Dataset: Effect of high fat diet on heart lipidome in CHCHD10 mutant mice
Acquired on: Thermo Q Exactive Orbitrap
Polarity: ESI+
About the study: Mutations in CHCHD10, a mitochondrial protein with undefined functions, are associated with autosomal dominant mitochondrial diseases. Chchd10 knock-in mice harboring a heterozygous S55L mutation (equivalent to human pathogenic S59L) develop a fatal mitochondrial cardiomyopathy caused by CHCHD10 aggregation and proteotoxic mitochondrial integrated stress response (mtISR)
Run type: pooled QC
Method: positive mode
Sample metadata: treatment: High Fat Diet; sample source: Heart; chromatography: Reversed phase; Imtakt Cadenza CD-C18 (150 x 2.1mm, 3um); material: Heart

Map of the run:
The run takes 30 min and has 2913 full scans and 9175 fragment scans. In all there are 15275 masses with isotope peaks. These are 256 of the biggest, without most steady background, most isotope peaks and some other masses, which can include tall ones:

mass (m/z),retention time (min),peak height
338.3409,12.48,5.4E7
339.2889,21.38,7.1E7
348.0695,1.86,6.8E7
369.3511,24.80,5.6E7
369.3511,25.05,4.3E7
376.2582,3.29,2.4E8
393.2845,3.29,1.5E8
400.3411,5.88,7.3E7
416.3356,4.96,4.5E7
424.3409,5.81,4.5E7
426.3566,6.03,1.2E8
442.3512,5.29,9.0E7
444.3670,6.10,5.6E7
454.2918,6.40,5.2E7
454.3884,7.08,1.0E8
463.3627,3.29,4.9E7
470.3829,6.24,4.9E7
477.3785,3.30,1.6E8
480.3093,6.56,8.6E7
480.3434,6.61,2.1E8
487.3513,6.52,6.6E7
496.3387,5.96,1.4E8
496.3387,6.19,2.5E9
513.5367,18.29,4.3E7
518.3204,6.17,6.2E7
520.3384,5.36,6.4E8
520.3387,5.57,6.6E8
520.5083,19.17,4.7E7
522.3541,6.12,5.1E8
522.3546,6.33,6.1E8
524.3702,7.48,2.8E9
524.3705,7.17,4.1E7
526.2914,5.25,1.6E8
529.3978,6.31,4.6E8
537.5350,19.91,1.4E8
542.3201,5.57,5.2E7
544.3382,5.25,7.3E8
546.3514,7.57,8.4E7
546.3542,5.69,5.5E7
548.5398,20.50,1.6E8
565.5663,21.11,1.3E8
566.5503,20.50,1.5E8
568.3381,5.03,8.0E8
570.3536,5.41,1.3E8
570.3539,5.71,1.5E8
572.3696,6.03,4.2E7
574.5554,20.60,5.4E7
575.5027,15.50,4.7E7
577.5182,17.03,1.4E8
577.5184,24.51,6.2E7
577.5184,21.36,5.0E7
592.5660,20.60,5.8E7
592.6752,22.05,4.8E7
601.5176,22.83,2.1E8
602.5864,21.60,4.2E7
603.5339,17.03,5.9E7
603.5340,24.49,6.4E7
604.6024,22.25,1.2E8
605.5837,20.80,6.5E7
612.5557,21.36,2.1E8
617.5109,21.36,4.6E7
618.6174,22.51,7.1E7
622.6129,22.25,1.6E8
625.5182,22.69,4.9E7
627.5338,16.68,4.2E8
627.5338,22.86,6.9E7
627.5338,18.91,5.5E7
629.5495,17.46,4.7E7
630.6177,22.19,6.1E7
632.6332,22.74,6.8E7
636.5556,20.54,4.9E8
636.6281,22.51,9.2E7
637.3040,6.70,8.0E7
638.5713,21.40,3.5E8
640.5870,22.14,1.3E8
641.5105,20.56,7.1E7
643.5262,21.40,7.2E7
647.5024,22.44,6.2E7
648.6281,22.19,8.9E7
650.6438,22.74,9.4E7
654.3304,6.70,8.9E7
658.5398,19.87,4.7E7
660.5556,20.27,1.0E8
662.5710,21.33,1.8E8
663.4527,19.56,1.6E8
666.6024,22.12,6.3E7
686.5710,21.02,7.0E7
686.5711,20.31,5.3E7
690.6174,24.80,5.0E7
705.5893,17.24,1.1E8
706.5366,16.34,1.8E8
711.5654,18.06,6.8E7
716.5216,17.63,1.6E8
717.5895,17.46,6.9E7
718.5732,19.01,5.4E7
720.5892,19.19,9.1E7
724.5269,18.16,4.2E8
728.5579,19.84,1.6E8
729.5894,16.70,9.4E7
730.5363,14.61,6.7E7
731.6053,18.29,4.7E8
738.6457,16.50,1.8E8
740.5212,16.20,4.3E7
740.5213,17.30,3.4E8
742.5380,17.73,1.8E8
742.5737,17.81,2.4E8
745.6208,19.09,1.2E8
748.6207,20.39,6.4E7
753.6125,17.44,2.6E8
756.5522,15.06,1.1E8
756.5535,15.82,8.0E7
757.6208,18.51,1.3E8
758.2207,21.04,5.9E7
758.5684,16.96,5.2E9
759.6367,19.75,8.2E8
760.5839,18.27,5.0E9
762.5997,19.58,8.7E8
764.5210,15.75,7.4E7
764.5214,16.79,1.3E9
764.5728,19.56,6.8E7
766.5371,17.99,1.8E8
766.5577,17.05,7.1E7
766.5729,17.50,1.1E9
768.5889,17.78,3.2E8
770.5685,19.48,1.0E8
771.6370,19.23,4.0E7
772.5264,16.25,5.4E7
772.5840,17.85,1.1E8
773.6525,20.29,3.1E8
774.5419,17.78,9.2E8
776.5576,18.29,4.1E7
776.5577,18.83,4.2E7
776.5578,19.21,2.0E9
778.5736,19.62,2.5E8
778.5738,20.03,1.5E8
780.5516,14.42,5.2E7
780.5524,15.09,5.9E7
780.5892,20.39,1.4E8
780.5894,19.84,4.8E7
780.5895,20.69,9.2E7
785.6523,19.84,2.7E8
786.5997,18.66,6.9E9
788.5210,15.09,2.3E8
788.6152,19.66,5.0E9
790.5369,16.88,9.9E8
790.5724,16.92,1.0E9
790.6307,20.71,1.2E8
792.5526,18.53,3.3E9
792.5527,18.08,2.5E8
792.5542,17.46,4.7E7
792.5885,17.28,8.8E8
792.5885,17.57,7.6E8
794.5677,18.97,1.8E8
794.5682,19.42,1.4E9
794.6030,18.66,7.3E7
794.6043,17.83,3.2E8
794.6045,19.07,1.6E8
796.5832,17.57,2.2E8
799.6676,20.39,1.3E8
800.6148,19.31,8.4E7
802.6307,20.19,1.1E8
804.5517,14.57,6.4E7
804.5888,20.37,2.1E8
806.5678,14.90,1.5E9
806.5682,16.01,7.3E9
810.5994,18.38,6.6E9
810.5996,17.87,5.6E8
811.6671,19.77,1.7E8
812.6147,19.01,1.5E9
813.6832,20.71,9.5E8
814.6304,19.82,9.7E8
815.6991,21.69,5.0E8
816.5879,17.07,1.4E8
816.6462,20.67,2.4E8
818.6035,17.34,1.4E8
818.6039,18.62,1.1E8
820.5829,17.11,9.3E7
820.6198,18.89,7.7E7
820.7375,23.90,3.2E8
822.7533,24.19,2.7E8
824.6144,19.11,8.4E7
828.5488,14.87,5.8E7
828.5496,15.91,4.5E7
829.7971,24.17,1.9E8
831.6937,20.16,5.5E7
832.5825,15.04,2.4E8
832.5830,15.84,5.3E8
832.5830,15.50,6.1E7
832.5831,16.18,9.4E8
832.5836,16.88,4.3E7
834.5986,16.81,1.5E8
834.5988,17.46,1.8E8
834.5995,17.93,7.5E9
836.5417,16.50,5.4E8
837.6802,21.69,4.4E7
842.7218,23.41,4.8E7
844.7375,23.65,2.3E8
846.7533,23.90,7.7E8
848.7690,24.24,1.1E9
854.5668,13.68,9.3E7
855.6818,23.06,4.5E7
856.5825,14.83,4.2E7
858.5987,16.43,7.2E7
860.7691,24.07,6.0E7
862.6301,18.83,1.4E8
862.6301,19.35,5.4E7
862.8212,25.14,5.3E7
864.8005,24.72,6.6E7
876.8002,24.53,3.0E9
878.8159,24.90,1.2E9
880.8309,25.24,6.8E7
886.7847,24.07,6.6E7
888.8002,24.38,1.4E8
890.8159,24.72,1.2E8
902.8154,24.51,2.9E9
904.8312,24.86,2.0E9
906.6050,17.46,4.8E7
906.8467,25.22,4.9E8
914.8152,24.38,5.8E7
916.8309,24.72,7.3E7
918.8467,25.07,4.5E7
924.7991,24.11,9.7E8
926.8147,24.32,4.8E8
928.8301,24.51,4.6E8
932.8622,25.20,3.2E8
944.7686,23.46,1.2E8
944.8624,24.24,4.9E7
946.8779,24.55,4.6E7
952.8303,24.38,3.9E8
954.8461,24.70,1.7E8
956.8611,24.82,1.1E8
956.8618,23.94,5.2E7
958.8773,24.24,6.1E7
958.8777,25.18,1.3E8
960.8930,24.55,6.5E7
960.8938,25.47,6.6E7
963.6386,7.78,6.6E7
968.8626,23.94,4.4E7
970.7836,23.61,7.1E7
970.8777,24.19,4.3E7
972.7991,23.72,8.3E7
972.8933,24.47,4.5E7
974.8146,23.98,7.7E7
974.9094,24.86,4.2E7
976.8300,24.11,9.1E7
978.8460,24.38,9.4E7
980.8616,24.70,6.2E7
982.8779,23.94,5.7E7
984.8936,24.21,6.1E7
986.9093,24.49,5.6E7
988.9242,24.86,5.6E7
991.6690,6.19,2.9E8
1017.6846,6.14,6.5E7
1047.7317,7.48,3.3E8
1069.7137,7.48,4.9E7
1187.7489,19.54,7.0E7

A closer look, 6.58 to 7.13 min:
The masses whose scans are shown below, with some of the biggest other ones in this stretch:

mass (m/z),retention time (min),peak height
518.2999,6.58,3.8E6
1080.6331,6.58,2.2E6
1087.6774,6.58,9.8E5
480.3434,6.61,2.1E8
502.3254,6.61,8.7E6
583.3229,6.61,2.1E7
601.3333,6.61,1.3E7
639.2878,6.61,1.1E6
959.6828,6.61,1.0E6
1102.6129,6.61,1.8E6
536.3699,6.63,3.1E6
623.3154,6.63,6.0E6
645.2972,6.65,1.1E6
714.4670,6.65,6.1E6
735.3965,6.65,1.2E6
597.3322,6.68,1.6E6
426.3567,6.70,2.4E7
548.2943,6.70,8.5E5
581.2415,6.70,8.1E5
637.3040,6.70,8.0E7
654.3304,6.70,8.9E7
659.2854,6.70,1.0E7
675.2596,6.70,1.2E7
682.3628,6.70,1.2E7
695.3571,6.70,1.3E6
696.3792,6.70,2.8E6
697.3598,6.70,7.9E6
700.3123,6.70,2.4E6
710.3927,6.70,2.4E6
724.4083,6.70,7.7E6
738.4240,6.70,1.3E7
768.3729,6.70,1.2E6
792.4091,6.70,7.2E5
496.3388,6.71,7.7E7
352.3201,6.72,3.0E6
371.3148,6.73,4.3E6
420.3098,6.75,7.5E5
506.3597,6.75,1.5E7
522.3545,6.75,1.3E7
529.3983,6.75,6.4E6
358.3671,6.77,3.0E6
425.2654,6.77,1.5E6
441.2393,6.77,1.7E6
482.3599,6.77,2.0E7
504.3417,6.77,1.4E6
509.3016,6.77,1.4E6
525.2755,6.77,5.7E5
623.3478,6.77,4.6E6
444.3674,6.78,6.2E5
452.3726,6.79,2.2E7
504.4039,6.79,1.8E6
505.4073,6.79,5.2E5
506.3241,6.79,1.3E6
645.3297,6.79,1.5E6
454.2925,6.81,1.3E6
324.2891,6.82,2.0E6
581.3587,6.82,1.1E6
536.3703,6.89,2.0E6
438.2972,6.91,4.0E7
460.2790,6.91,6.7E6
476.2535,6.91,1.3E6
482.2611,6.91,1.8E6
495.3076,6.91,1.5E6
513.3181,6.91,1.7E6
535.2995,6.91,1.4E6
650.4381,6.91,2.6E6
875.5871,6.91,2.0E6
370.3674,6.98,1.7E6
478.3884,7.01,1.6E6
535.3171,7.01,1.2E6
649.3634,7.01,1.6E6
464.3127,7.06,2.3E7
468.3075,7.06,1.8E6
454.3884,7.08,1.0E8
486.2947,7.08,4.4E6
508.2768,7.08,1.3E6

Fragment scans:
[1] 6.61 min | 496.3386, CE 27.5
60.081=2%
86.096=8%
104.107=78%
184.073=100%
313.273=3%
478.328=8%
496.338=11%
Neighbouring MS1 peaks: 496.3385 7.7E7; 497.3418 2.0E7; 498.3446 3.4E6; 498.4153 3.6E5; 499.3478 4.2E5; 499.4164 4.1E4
lysophosphatidylcholine; LPC 16:0; C24H50NO7P; [M+H]+.
Assigned peaks:
- 496.338 C24H51NO7P+ precursor
- 478.328 C24H49NO6P+ (loss of H2O)
- 104.107 C5H14NO+
- 86.096 C5H12N+

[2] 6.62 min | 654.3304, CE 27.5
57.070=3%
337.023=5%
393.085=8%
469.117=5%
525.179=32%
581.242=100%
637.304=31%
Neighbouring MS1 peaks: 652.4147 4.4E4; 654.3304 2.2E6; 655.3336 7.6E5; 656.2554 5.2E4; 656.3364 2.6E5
[M+NH4]+ of C33H50O8P2; best candidate, uncertain: CC(C)(C)c1ccc(OP2(=O)OCC3(CO2)COP(=O)(Oc2ccc(C(C)(C)C)cc2C(C)(C)C)OC3)c(C(C)(C)C)c1.
Structure candidates for C33H50O8P2 [M+NH4]+, most likely first:
- CC(C)(C)c1ccc(OP2(=O)OCC3(CO2)COP(=O)(Oc2ccc(C(C)(C)C)cc2C(C)(C)C)OC3)c(C(C)(C)C)c1: 0.66
- other: 0.34
Assigned peaks:
- 637.304 C33H51O8P2+ (loss of NH3)
- 581.242 C29H43O8P2+ (loss of C4H11N)
- 525.179 C25H35O8P2+ (loss of C8H19N)
- 469.117 C21H27O8P2+ (loss of C12H27N)
- 393.085 C15H23O8P2+
- 337.023 C11H15O8P2+

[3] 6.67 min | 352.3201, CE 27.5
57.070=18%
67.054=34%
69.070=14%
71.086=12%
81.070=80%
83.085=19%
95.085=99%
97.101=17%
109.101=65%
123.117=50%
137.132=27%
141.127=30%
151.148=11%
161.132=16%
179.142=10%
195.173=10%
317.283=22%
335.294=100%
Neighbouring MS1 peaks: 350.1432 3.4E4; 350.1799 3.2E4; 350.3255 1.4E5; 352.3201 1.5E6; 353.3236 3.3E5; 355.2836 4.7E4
A weak lead: FA 22:3, C22H38O2, [M+NH4]+.
Assigned peaks:
- 335.294 C22H39O2+ (loss of NH3)
- 317.283 C22H37O+ (loss of H2O + NH3)
- 195.173 C13H23O+ (loss of C9H19NO)
- 179.142 C12H19O+ (loss of C10H23NO)
- 161.132 C12H17+
- 151.148 C11H19+
- 141.127 C9H17O+
- 137.132 C10H17+
- 123.117 C9H15+
- 109.101 C8H13+
- 97.101 C7H13+
- 95.085 C7H11+
- 83.085 C6H11+
- 81.070 C6H9+
- 71.086 C5H11+
- 69.070 C5H9+
- 67.054 C5H7+
- 57.070 C4H9+

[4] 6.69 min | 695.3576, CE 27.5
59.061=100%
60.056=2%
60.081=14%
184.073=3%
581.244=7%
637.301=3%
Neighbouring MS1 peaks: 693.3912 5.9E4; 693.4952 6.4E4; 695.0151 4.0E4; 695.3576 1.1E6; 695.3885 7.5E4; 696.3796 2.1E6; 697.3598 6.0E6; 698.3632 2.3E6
Ion formula probably C35H57N2O8P2+. This ion alone may not settle the call.
Assigned peaks:
- 581.244 C29H43O8P2+ (loss of C6H14N2)
- 60.081 C3H10N+
- 59.061 C2H7N2+

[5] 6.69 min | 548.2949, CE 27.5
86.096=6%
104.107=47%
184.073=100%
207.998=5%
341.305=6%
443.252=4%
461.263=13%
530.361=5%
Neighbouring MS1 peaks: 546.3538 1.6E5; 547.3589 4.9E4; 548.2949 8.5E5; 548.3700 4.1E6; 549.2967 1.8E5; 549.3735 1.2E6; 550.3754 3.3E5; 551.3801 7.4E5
Ion formula probably C24H48NNaO9P+. This ion alone may not settle the call. The spectrum may be mixed.
Assigned peaks:
- 461.263 C21H43NaO7P+ (loss of C3H5NO2)
- 341.305 C21H41O3+
- 207.998 C3H8NNaO6P+
- 104.107 C5H14NO+
- 86.096 C5H12N+

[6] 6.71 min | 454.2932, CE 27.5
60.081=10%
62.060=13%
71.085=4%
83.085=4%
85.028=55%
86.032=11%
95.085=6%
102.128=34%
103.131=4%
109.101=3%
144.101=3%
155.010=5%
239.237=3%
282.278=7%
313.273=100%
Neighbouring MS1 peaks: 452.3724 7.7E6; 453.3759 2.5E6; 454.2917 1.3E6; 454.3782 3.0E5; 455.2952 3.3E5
LPE 16:0, C21H44NO7P, [M+H]+; lysophosphatidylethanolamine by its class-specific fragments.
Assigned peaks:
- 313.273 C19H37O3+ (loss of C2H8NO4P)
- 282.278 C18H36NO+ (loss of C3H9O6P)
- 155.010 C3H8O5P+
- 102.128 C6H16N+
- 95.085 C7H11+
- 85.028 C4H5O2+
- 83.085 C6H11+
- 62.060 C2H8NO+

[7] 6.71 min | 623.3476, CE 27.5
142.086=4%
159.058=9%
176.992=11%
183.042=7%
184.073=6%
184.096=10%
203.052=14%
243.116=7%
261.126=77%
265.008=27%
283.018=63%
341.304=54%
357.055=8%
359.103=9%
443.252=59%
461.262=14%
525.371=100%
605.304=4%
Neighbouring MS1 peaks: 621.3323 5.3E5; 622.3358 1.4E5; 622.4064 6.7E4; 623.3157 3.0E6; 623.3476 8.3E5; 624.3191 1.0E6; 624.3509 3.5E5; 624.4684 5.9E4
[M+H]+ of C29H55N2O8PS; a weak lead is CCCCCCCCC=CCCCCCCCC(=O)SCCNC(=O)CCNC(=O)C(O)C(C)(C)COP(=O)(O)O or something close to it. The spectrum may be mixed.
Assigned peaks:
- 525.371 C29H53N2O4S+ (loss of H3PO4)
- 359.103 C11H24N2O7PS+
- 341.304 C21H41O3+
- 265.008 C12H10O3PS+
- 203.052 C12H11OS+
- 184.096 C9H14NO3+
- 183.042 C5H12O5P+
- 159.058 C6H11N2OS+
- 142.086 C7H12NO2+

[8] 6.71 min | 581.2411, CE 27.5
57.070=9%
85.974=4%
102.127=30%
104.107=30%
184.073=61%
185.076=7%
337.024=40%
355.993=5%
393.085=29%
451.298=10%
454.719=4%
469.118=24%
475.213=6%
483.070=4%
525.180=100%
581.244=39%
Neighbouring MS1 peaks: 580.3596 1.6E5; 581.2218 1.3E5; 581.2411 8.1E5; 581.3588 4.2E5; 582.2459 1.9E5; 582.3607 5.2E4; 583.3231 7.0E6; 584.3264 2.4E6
Elutes with scan 2, which has this ion among its fragments, so it may be a piece broken off in the ion source. Going by this scan only: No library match. Formula: undetermined. Precursor loses C4H8 to 525.180. Small ions: 104.107 C5H14NO+, 102.127 C6H16N+, 57.070 C4H9+.

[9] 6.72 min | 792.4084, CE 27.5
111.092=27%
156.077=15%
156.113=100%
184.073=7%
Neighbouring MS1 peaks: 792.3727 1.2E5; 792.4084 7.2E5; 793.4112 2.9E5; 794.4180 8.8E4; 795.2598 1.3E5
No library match. Formula: undetermined. Small ions: 156.113 C7H14N3O+, 111.092 C6H11N2+.

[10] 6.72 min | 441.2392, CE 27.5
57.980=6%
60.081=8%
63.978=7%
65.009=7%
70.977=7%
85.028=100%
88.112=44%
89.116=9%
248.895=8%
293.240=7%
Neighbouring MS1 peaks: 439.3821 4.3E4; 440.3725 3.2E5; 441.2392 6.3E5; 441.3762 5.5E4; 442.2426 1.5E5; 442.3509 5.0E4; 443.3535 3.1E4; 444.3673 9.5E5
The ion is C25H38KO4+. This ion alone may not settle the call.
Assigned peaks:
- 85.028 C4H5O2+

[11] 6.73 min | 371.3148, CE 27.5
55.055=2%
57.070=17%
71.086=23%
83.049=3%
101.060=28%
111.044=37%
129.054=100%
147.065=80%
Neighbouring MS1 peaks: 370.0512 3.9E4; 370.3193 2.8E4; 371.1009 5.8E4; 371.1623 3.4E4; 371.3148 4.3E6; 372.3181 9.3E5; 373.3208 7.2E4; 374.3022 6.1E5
Neutral formula C22H42O4 ([M+H]+); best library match Di(2-ethylhexyl) adipate, SMILES CCCCC(CC)COC(=O)CCCCC(=O)OCC(CC)CCCC. A positional isomer or stereoisomer could give the same spectrum.
Assigned peaks:
- 147.065 C6H11O4+
- 129.054 C6H9O3+
- 111.044 C6H7O2+
- 101.060 C5H9O2+
- 71.086 C5H11+
- 57.070 C4H9+
- 55.055 C4H7+

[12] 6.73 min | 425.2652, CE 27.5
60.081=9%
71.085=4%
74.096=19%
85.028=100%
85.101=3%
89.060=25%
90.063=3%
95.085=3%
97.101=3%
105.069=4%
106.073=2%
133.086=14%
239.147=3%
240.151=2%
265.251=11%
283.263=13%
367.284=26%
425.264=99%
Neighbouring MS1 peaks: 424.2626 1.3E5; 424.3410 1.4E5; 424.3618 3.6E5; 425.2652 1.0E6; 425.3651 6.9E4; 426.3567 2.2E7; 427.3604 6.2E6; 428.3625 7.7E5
Comes out with scan 10, and together they fit one molecule, C25H38O4, as [M+K]+ there and [M+Na]+ here. The ion is then C25H38NaO4+.
Assigned peaks:
- 425.264 C25H38NaO4+ precursor
- 283.263 C18H35O2+ (loss of C7H3NaO2)
- 105.069 C8H9+
- 85.028 C4H5O2+

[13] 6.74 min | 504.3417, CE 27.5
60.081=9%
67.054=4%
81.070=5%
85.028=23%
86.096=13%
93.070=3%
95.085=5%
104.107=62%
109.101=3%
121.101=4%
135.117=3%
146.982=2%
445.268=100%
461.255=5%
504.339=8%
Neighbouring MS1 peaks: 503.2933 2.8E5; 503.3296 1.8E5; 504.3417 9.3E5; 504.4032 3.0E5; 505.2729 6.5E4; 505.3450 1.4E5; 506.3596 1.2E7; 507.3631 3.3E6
A weak lead: LPC O-16:0, C24H52NO6P, [M+Na]+.
Assigned peaks:
- 504.339 C24H52NNaO6P+ precursor
- 445.268 C21H43NaO6P+ (loss of C3H9N)
- 104.107 C5H14NO+
- 95.085 C7H11+
- 86.096 C5H12N+
- 85.028 C4H5O2+
- 81.070 C6H9+
- 67.054 C5H7+
- 60.081 C3H10N+

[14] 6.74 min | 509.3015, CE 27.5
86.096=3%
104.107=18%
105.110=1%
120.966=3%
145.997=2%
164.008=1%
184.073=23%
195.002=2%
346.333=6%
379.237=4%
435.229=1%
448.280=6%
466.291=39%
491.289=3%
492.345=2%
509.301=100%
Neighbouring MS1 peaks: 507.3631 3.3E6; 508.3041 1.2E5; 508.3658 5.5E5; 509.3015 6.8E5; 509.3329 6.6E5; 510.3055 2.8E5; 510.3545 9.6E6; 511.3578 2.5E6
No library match. Formula: undetermined. Small ions: 104.107 C5H14NO+, 86.096 C5H12N+. The spectrum may be mixed.

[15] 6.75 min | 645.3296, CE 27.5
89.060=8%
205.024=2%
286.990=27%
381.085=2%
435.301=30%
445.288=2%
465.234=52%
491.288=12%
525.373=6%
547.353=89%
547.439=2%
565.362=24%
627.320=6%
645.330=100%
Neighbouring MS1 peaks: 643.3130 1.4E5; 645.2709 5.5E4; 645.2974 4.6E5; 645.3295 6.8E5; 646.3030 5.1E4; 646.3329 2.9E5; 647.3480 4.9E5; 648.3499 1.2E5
Elutes with scan 7, and the two masses fit one molecule, C29H55N2O8PS, as [M+H]+ there and [M+Na]+ here. [M+Na]+ of C29H55N2O8PS; a weak lead is CCCCCCCCC=CCCCCCCCC(=O)SCCNC(=O)CCNC(=O)C(O)C(C)(C)COP(=O)(O)O or something close to it. This ion alone may not settle the call.
Assigned peaks:
- 645.330 C29H55N2NaO8PS+ precursor
- 627.320 C29H53N2NaO7PS+ (loss of H2O)
- 547.353 C29H52N2NaO4S+ (loss of H3PO4)

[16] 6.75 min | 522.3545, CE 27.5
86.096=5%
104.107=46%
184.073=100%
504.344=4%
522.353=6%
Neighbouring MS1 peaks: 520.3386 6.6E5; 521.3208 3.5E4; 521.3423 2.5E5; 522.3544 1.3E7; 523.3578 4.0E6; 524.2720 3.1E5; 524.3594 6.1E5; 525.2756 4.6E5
[M+H]+ of LPC 18:1, C26H52NO7P (rule-based lipid annotation).
Assigned peaks:
- 522.353 C26H53NO7P+ precursor
- 504.344 C26H51NO6P+ (loss of H2O)
- 104.107 C5H14NO+
- 86.096 C5H12N+

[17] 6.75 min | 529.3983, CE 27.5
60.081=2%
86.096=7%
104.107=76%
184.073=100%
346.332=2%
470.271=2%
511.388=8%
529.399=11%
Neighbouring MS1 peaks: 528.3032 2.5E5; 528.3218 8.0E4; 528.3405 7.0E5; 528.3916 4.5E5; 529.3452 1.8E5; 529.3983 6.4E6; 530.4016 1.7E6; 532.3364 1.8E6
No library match. Ranked ion formulas (unconfirmed): C32H53N2O4+ 0.71; C25H58N2O7P+ 0.26. The first would be C32H52N2O4 as [M+H]+. If C32H53N2O4+: fragment formulas: 511.388 C32H51N2O3+, 104.107 C5H14NO+, 86.096 C5H12N+.

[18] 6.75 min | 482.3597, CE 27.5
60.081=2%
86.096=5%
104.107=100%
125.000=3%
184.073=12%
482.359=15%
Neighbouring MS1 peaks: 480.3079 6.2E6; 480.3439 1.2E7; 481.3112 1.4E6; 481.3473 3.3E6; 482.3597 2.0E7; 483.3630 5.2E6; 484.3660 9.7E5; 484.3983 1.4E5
Appears at about the same time as scan 13, and the two masses fit one molecule, C24H52NO6P, as [M+Na]+ there and [M+H]+ here. Likely the lipid LPC O-16:0 (C24H52NO6P, [M+H]+).
Assigned peaks:
- 482.359 C24H53NO6P+ precursor
- 104.107 C5H14NO+
- 86.096 C5H12N+

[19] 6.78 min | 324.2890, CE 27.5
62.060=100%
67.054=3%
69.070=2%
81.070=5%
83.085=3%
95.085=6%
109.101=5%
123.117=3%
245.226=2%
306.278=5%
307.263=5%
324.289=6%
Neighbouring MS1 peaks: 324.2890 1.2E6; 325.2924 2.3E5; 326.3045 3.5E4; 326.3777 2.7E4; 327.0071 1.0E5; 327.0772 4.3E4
[M+H]+ of NAE 18:2, C20H37NO2.
Assigned peaks:
- 324.289 C20H38NO2+ precursor
- 307.263 C20H35O2+ (loss of NH3)
- 306.278 C20H36NO+ (loss of H2O)
- 109.101 C8H13+
- 95.085 C7H11+
- 81.070 C6H9+
- 62.060 C2H8NO+

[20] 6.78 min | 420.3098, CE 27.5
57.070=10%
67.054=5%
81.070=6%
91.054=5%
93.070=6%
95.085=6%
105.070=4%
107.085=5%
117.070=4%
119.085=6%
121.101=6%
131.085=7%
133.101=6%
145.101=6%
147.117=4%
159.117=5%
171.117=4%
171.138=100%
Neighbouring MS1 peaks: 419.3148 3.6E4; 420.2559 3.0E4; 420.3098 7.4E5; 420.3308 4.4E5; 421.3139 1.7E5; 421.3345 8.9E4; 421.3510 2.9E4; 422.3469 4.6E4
Appears at about the same time as scan 10, and together they fit one molecule, C25H38O4, as [M+K]+ there and [M+NH4]+ here. So this ion is probably C25H42NO4+.
Assigned peaks:
- 171.138 C10H19O2+
- 171.117 C13H15+
- 159.117 C12H15+
- 145.101 C11H13+
- 133.101 C10H13+
- 131.085 C10H11+
- 121.101 C9H13+
- 119.085 C9H11+
- 107.085 C8H11+
- 95.085 C7H11+
- 93.070 C7H9+
- 91.054 C7H7+
- 81.070 C6H9+
- 67.054 C5H7+
- 57.070 C4H9+

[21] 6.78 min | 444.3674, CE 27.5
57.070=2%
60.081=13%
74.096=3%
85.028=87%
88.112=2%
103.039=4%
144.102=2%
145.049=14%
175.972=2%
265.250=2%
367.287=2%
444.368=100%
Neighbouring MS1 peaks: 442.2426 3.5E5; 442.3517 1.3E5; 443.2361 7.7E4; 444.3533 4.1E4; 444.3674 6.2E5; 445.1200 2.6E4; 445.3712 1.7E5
CAR 18:0;O, C25H49NO5, [M+H]+; acylcarnitine by its class-specific fragments.
Assigned peaks:
- 444.368 C25H50NO5+ precursor
- 145.049 C6H9O4+
- 103.039 C4H7O3+
- 85.028 C4H5O2+
- 60.081 C3H10N+

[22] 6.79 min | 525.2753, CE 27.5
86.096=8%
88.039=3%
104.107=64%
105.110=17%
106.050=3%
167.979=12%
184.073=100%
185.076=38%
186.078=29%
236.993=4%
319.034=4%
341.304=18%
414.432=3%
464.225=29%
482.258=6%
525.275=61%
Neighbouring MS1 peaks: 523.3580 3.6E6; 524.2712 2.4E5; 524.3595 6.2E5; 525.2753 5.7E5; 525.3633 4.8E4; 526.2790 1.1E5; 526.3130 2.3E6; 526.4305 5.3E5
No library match. Formula: undetermined. Small ions: 104.107 C5H14NO+, 86.096 C5H12N+.

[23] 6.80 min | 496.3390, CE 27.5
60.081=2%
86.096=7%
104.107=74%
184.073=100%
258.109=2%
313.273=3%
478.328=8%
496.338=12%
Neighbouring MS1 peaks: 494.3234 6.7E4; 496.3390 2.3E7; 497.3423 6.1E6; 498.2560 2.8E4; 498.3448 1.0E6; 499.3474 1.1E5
Fragments are those of a lysophosphatidylcholine. Mass fits LPC 16:0, C24H50NO7P, as [M+H]+. Branching and the place of the chain on the backbone are not determined.
Assigned peaks:
- 496.338 C24H51NO7P+ precursor
- 478.328 C24H49NO6P+ (loss of H2O)
- 104.107 C5H14NO+
- 86.096 C5H12N+

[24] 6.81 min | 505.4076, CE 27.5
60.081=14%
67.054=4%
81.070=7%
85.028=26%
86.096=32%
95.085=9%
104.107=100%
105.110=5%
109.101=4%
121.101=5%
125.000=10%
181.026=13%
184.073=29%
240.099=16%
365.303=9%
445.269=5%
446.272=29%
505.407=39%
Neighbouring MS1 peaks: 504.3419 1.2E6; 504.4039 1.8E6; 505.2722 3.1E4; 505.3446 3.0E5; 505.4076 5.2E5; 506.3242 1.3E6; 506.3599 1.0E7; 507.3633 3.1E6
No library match. Formula: undetermined. Small ions: 104.107 C5H14NO+, 95.085 C7H11+, 86.096 C5H12N+, 85.028 C4H5O2+, 81.070 C6H9+, 60.081 C3H10N+.

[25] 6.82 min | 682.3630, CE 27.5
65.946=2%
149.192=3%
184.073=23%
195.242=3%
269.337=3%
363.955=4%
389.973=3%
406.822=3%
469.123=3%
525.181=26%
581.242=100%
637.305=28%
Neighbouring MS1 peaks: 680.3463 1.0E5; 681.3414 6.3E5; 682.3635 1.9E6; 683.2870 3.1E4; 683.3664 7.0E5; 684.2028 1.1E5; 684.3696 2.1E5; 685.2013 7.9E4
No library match. Ranked ion formulas (unconfirmed): C31H56NO15+ 0.74. If C31H56NO15+: fragment formulas: 637.305 C29H49O15+, 581.242 C25H41O15+, 525.181 C21H33O15+. Precursor loses C2H7N to 637.305.

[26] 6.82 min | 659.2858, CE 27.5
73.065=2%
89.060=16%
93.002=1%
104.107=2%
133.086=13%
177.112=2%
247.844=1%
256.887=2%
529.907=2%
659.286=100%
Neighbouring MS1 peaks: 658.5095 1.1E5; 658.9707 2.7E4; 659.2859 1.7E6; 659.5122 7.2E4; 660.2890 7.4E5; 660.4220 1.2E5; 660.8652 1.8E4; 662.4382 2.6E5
This mass peaks at the same time as that of scan 2, and together they fit one molecule, C33H50O8P2, as [M+NH4]+ there and [M+Na]+ here. [M+Na]+ of C33H50O8P2; best candidate, uncertain: CC(C)(C)c1ccc(OP2(=O)OCC3(CO2)COP(=O)(Oc2ccc(C(C)(C)C)cc2C(C)(C)C)OC3)c(C(C)(C)C)c1. This ion alone may not settle the call.
Assigned peaks:
- 659.286 C33H50NaO8P2+ precursor
- 73.065 C4H9O+

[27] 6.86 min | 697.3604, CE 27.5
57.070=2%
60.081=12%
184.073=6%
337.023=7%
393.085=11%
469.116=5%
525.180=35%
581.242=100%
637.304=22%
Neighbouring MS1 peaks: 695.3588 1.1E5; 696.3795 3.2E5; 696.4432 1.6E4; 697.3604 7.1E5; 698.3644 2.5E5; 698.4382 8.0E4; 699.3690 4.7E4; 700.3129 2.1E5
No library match. Ranked ion formulas (unconfirmed): C38H54N2O8P+ 0.11. Small ions: 60.081 C3H10N+.

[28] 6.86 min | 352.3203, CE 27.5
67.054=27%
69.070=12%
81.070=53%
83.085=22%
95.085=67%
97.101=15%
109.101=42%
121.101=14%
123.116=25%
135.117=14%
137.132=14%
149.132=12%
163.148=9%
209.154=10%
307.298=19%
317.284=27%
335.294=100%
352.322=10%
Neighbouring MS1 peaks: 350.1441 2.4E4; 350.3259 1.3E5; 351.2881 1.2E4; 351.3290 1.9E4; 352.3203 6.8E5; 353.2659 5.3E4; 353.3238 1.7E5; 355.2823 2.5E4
A weak lead: FA 22:3, C22H38O2, [M+NH4]+.
Assigned peaks:
- 352.322 C22H42NO2+ precursor
- 335.294 C22H39O2+ (loss of NH3)
- 317.284 C22H37O+ (loss of H2O + NH3)
- 307.298 C21H39O+ (loss of CH3NO)
- 209.154 C13H21O2+ (loss of C9H21N)
- 163.148 C12H19+ (loss of C10H23NO2)
- 149.132 C11H17+
- 137.132 C10H17+
- 135.117 C10H15+
- 123.116 C9H15+
- 121.101 C9H13+
- 109.101 C8H13+
- 97.101 C7H13+
- 95.085 C7H11+
- 83.085 C6H11+
- 81.070 C6H9+
- 69.070 C5H9+
- 67.054 C5H7+

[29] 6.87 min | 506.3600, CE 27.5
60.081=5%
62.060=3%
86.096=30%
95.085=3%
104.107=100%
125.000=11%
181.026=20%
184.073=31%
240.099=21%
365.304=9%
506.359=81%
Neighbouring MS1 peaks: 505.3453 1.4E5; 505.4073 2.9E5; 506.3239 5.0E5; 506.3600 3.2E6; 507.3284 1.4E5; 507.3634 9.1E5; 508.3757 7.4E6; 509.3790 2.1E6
[M+H]+ of LPC O-18:2, C26H52NO6P.
Assigned peaks:
- 506.359 C26H53NO6P+ precursor
- 365.304 C23H41O3+
- 240.099 C8H19NO5P+
- 181.026 C5H10O5P+
- 125.000 C2H6O4P+
- 104.107 C5H14NO+
- 86.096 C5H12N+
- 60.081 C3H10N+

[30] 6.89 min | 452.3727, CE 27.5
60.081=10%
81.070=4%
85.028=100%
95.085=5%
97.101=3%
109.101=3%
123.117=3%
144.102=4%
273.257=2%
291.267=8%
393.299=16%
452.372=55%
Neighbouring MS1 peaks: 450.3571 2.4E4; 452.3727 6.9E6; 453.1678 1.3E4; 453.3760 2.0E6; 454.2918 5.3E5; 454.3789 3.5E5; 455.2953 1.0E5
[M+H]+ of CAR 20:2, C27H49NO4 (rule-based lipid annotation). Double-bond position and branching are not determined.
Assigned peaks:
- 452.372 C27H50NO4+ precursor
- 393.299 C24H41O4+ (loss of C3H9N)
- 291.267 C20H35O+ (loss of C7H15NO3)
- 95.085 C7H11+
- 85.028 C4H5O2+
- 81.070 C6H9+
- 60.081 C3H10N+

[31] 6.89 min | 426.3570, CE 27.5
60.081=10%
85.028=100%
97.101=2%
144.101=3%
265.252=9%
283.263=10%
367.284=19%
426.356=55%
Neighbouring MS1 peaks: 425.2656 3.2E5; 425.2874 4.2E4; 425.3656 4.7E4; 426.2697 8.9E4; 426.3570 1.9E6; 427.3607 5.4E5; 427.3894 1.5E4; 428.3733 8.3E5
The ion is C25H48NO4+.
Assigned peaks:
- 426.356 C25H48NO4+ precursor
- 367.284 C22H39O4+ (loss of C3H9N)
- 283.263 C18H35O2+ (loss of C7H13NO2)
- 265.252 C18H33O+ (loss of C7H15NO3)
- 85.028 C4H5O2+
- 60.081 C3H10N+

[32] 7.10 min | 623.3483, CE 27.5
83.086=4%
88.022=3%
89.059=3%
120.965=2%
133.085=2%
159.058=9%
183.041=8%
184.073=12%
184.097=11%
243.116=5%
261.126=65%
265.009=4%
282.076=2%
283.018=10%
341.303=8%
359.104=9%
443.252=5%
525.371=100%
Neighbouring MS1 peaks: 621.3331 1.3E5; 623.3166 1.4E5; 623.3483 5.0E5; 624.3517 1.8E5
[M+H]+ of C29H55N2O8PS; a weak lead is CCCCCCCCC=CCCCCCCCC(=O)SCCNC(=O)CCNC(=O)C(O)C(C)(C)COP(=O)(O)O or something close to it.
Assigned peaks:
- 525.371 C29H53N2O4S+ (loss of H3PO4)
- 359.104 C11H24N2O7PS+
- 184.097 C9H14NO3+
- 183.041 C5H12O5P+
- 159.058 C6H11N2OS+

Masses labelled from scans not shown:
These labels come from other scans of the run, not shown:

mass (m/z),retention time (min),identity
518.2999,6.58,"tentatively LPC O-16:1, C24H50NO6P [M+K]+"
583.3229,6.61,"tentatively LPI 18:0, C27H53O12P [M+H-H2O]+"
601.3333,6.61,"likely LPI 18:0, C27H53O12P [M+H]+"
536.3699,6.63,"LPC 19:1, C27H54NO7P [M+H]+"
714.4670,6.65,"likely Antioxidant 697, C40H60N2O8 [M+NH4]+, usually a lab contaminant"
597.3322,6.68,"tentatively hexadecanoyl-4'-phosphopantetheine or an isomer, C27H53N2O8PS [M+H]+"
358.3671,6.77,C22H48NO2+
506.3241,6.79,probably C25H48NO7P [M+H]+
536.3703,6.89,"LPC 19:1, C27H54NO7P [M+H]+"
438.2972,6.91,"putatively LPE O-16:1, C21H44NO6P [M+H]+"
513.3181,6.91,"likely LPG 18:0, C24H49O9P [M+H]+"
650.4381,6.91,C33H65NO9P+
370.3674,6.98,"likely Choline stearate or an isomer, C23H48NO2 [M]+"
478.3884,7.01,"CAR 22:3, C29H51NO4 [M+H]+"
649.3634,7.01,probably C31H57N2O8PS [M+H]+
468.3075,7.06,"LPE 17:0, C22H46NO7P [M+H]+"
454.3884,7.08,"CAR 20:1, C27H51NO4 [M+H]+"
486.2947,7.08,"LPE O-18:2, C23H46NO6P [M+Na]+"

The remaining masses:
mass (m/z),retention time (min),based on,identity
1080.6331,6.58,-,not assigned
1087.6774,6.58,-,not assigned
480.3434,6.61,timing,probably [M+H]+ of the molecule that gives 518.2999 (tentatively LPC O-16:1)
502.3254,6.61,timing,probably [M+Na]+ of the molecule that gives 518.2999 (tentatively LPC O-16:1)
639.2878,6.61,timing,probably [M+K]+ of the molecule that gives 601.3333 (likely LPI 18:0)
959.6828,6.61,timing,probably [2M+H]+ of the molecule that gives 518.2999 (tentatively LPC O-16:1)
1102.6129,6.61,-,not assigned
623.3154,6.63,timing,probably [M+Na]+ of the molecule that gives 601.3333 (likely LPI 18:0)
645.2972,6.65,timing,probably [M+2Na-H]+ of the molecule that gives 601.3333 (likely LPI 18:0)
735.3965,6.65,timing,"probably [M+K]+ of the molecule that gives 714.4670 (likely Antioxidant 697), usually a lab contaminant"
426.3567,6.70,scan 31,C25H48NO4+
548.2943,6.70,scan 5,tentatively C24H48NNaO9P+ (the spectrum may be mixed)
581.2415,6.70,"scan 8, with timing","probably an in-source fragment of the molecule that gives 654.3304 (C33H50O8P2), usually a lab contaminant"
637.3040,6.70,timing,"probably [M+H]+ of the molecule that gives 654.3304 (C33H50O8P2), usually a lab contaminant"
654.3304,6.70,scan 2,"tentatively CC(C)(C)c1ccc(OP2(=O)OCC3(CO2)COP(=O)(Oc2ccc(C(C)(C)C)cc2C(C)(C)C)OC3)c(C(C)(C)C)c1, C33H50O8P2 [M+NH4]+, usually a lab contaminant"
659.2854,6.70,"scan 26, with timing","probably [M+Na]+ of the molecule that gives 654.3304 (C33H50O8P2), usually a lab contaminant"
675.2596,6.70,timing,"probably [M+K]+ of the molecule that gives 654.3304 (C33H50O8P2), usually a lab contaminant"
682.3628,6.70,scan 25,not assigned
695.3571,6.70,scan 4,tentatively C35H57N2O8P2+
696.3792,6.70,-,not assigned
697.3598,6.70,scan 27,not assigned
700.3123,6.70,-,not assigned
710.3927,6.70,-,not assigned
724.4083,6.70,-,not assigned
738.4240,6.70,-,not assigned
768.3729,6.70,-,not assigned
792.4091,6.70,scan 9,not assigned
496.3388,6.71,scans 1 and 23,"LPC 16:0, C24H50NO7P [M+H]+"
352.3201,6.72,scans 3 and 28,"tentatively FA 22:3, C22H38O2 [M+NH4]+"
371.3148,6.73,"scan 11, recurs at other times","putatively Di(2-ethylhexyl) adipate, C22H42O4 [M+H]+, usually a lab contaminant (perhaps background, or a peak's tail)"
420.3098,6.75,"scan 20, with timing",probably [M+NH4]+ of the molecule that gives 441.2393 (C25H38O4)
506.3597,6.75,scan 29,"LPC O-18:2, C26H52NO6P [M+H]+"
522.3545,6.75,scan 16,"LPC 18:1, C26H52NO7P [M+H]+"
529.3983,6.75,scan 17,not assigned
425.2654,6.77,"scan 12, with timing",probably [M+Na]+ of the molecule that gives 441.2393 (C25H38O4)
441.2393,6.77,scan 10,"probably C25H38KO4+, which with 425.2654 and 420.3098 fits [M+K]+ of C25H38O4"
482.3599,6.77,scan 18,"likely LPC O-16:0, C24H52NO6P [M+H]+"
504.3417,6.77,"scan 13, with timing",probably [M+Na]+ of the molecule that gives 482.3599 (likely LPC O-16:0)
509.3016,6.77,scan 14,not assigned
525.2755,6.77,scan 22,not assigned
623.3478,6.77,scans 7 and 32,"tentatively CCCCCCCCC=CCCCCCCCC(=O)SCCNC(=O)CCNC(=O)C(O)C(C)(C)COP(=O)(O)O or an isomer, C29H55N2O8PS [M+H]+ (the spectrum may be mixed)"
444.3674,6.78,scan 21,"CAR 18:0;O, C25H49NO5 [M+H]+"
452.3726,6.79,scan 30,"CAR 20:2, C27H49NO4 [M+H]+"
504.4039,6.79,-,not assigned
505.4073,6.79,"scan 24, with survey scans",probably an isotope peak of 504.4039
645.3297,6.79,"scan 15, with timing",probably [M+Na]+ of the molecule that gives 623.3478 (C29H55N2O8PS)
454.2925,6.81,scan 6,"LPE 16:0, C21H44NO7P [M+H]+"
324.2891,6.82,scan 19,"NAE 18:2, C20H37NO2 [M+H]+"
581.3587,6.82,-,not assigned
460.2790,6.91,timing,probably [M+Na]+ of the molecule that gives 438.2972 (putatively LPE O-16:1)
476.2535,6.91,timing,probably [M+K]+ of the molecule that gives 438.2972 (putatively LPE O-16:1)
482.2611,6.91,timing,probably [M+2Na-H]+ of the molecule that gives 438.2972 (putatively LPE O-16:1)
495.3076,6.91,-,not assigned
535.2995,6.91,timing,probably [M+Na]+ of the molecule that gives 513.3181 (likely LPG 18:0)
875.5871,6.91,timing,probably [2M+H]+ of the molecule that gives 438.2972 (putatively LPE O-16:1)
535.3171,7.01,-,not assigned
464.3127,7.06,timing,probably [M+H]+ of the molecule that gives 486.2947 (LPE O-18:2)
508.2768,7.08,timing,probably [M+2Na-H]+ of the molecule that gives 486.2947 (LPE O-18:2)

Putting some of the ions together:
- At 6.58 min, 4 masses probably come from one molecule, tentatively LPC O-16:1 (C24H50NO6P): 518.2999 [M+K]+, 480.3434 [M+H]+, 502.3254 [M+Na]+ and 959.6828 [2M+H]+.
- At 6.61 min, 4 masses probably come from one molecule, likely LPI 18:0 (C27H53O12P): 601.3333 [M+H]+, 623.3154 [M+Na]+, 639.2878 [M+K]+ and 645.2972 [M+2Na-H]+.
- At 6.65 min, 2 masses probably come from one molecule, likely Antioxidant 697 (C40H60N2O8), usually a lab contaminant: 714.4670 [M+NH4]+ and 735.3965 [M+K]+.
- At 6.70 min, 5 masses probably come from one molecule, tentatively CC(C)(C)c1ccc(OP2(=O)OCC3(CO2)COP(=O)(Oc2ccc(C(C)(C)C)cc2C(C)(C)C)OC3)c(C(C)(C)C)c1 (C33H50O8P2), usually a lab contaminant: 654.3304 [M+NH4]+, 637.3040 [M+H]+, 659.2854 [M+Na]+, 675.2596 [M+K]+ and 581.2415 fragment.
- At 6.77 min, 2 masses probably come from one molecule, likely LPC O-16:0 (C24H52NO6P): 482.3599 [M+H]+ and 504.3417 [M+Na]+.
- At 6.77 min, 2 masses probably come from one molecule, tentatively CCCCCCCCC=CCCCCCCCC(=O)SCCNC(=O)CCNC(=O)C(O)C(C)(C)COP(=O)(O)O or an isomer (C29H55N2O8PS): 623.3478 [M+H]+ and 645.3297 [M+Na]+.
- At 6.77 min, 3 masses probably come from one molecule, C25H38O4: 441.2393 [M+K]+, 425.2654 [M+Na]+ and 420.3098 [M+NH4]+.
- At 6.91 min, 5 masses probably come from one molecule, putatively LPE O-16:1 (C21H44NO6P): 438.2972 [M+H]+, 460.2790 [M+Na]+, 476.2535 [M+K]+, 482.2611 [M+2Na-H]+ and 875.5871 [2M+H]+.
- At 6.91 min, 2 masses probably come from one molecule, likely LPG 18:0 (C24H49O9P): 513.3181 [M+H]+ and 535.2995 [M+Na]+.
- At 7.08 min, 3 masses probably come from one molecule, LPE O-18:2 (C23H46NO6P): 486.2947 [M+Na]+, 464.3127 [M+H]+ and 508.2768 [M+2Na-H]+.